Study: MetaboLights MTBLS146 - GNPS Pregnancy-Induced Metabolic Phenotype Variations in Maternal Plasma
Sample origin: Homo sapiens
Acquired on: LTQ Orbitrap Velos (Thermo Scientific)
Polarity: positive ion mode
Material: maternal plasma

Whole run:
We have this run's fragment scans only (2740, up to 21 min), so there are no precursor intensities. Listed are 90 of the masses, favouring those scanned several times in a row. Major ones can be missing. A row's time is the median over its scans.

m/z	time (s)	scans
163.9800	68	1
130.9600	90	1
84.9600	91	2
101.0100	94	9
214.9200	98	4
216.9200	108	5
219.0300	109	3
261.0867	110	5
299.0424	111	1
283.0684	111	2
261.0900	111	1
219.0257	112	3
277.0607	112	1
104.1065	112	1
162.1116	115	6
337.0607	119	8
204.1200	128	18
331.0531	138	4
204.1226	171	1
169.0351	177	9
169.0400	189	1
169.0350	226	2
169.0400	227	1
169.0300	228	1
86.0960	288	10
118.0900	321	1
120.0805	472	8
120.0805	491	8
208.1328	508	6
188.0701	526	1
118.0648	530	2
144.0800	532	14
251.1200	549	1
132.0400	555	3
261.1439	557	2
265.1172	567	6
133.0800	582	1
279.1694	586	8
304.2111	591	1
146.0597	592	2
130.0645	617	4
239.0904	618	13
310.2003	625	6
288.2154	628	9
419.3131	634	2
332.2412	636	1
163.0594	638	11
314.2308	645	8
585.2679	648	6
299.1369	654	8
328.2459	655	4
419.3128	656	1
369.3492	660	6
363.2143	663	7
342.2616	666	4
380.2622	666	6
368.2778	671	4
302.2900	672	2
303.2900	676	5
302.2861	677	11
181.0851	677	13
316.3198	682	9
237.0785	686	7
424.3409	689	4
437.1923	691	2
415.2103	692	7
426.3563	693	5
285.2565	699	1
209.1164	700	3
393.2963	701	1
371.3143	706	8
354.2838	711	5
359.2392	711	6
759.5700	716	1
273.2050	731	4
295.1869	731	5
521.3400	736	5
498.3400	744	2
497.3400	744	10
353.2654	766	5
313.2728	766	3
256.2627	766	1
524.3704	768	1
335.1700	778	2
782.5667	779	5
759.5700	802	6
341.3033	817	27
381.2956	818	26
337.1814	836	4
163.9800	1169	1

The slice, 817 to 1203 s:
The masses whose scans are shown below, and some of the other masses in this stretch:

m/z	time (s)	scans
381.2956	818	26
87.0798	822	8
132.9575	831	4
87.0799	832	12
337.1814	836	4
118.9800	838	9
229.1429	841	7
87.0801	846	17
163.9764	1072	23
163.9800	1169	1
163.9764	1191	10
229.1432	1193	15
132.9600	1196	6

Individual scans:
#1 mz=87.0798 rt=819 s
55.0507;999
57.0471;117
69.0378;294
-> Tentative composition C5H11O+. A better scan would help confirm this. Much of the strong signal is not assigned to this ion.

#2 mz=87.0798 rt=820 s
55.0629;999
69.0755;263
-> Tentative composition C5H11O+. A better scan would help confirm this. Much of the strong signal is not assigned to this ion.

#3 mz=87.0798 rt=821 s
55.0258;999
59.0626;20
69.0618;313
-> Ion formula C5H11O+; adduct and structure open. A better scan would help confirm this. Much of the strong signal is not assigned to this ion.

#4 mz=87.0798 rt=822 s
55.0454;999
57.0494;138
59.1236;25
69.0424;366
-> Ion formula C5H11O+; adduct and structure open. A better scan would help confirm this. Much of the strong signal is not assigned to this ion.

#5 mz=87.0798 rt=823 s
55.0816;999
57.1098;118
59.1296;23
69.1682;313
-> Ion formula C5H11O+; adduct and structure open. A better scan would help confirm this. Much of the strong signal is not assigned to this ion.

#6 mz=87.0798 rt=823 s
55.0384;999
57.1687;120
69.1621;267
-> Ion formula C5H11O+; adduct and structure open. A better scan would help confirm this. Much of the strong signal is not assigned to this ion.

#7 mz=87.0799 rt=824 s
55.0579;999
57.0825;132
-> Ion formula C5H11O+; adduct and structure open. A better scan would help confirm this. Much of the strong signal is not assigned to this ion.

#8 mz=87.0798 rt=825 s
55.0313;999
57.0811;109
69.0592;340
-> Tentative composition C5H11O+. A better scan would help confirm this. Much of the strong signal is not assigned to this ion.

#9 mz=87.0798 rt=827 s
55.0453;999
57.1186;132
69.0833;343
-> Tentative composition C5H11O+. A better scan would help confirm this. Much of the strong signal is not assigned to this ion.

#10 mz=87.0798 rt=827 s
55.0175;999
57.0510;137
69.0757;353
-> Ion formula C5H11O+; adduct and structure open. A better scan would help confirm this. Much of the strong signal is not assigned to this ion.

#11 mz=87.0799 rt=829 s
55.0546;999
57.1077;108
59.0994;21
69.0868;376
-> C5H11O+; most likely C5H10O as [M+H]+. No structure assigned. A better scan would help confirm this.
Structure candidates for C5H10O [M+H]+, most likely first: 2-methylbutanal, CCC(C)C=O: 26%; 3-Pentanone, CCC(=O)CC: 4%; Methyl isopropyl ketone, CC(=O)C(C)C: 3%; other: 67%
Peak formulas, by exact mass: 55.0546 C4H7+ loss of CH4O

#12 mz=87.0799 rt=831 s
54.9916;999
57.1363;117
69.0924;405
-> Ion formula C5H11O+; adduct and structure open. A better scan would help confirm this. Much of the strong signal is not assigned to this ion.

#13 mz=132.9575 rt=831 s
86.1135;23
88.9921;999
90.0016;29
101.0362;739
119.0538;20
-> Likely inorganic or metal-containing ion. A better scan would help confirm this.

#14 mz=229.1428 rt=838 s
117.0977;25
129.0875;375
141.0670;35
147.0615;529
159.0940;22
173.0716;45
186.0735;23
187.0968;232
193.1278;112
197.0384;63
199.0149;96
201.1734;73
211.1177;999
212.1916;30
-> Tentative composition C12H21O4+. A better scan would help confirm this. Much of the strong signal is not assigned to this ion.

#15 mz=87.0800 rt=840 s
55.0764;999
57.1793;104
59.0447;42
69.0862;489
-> Ion formula C5H11O+; adduct and structure open. A better scan would help confirm this. Much of the strong signal is not assigned to this ion.

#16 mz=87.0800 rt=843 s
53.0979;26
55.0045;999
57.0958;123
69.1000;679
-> Ion formula C5H11O+; adduct and structure open. A better scan would help confirm this. Much of the strong signal is not assigned to this ion.

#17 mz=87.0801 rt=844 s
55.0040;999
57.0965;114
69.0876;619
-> Tentative composition C5H11O+. A better scan would help confirm this. Much of the strong signal is not assigned to this ion.

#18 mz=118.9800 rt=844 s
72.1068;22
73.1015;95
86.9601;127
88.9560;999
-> Likely inorganic or metal-containing ion.

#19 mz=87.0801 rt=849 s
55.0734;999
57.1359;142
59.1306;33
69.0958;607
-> Ion formula C5H11O+; adduct and structure open. A better scan would help confirm this. Much of the strong signal is not assigned to this ion.

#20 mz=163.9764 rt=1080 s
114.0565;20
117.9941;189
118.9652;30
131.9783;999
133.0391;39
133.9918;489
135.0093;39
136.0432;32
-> Likely inorganic or metal-containing ion. A better scan would help confirm this.

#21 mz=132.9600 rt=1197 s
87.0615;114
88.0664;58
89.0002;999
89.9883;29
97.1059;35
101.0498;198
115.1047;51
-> Likely inorganic or metal-containing ion. A better scan would help confirm this.

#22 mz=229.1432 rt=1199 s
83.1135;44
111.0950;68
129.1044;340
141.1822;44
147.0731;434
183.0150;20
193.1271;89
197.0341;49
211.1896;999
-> Tentative composition C12H21O4+. A better scan would help confirm this. Much of the strong signal is not assigned to this ion.

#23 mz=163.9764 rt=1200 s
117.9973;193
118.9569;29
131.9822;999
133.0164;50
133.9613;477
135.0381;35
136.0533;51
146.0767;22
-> Likely inorganic or metal-containing ion. A better scan would help confirm this.

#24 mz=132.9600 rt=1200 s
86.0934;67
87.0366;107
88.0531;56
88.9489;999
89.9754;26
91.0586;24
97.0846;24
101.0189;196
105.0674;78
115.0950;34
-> Likely inorganic or metal-containing ion. A better scan would help confirm this.

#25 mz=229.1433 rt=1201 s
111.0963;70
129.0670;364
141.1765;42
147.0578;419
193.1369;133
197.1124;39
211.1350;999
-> Tentative composition C12H21O4+. A better scan would help confirm this.

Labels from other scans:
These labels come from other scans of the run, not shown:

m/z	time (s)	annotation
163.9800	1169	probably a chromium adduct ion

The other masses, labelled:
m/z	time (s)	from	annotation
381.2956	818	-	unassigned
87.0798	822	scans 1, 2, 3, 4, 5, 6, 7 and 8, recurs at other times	tentatively C5H11O+ (the spectrum may be mixed) (perhaps background, or a peak's tail)
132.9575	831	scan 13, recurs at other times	probably an inorganic or metal-containing ion (perhaps background, or a peak's tail)
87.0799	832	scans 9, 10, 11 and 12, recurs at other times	probably C5H10O [M+H]+ (perhaps background, or a peak's tail)
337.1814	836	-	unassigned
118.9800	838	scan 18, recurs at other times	probably an inorganic or metal-containing ion (perhaps background, or a peak's tail)
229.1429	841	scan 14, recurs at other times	tentatively C12H21O4+ (the spectrum may be mixed) (perhaps background, or a peak's tail)
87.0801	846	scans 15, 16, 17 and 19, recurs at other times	probably C5H11O+ (the spectrum may be mixed) (perhaps background, or a peak's tail)
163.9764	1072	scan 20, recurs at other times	probably an inorganic or metal-containing ion (perhaps background, or a peak's tail)
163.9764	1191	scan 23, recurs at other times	probably an inorganic or metal-containing ion (perhaps background, or a peak's tail)
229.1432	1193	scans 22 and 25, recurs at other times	tentatively C12H21O4+ (the spectrum may be mixed) (perhaps background, or a peak's tail)
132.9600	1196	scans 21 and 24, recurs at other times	probably an inorganic or metal-containing ion (perhaps background, or a peak's tail)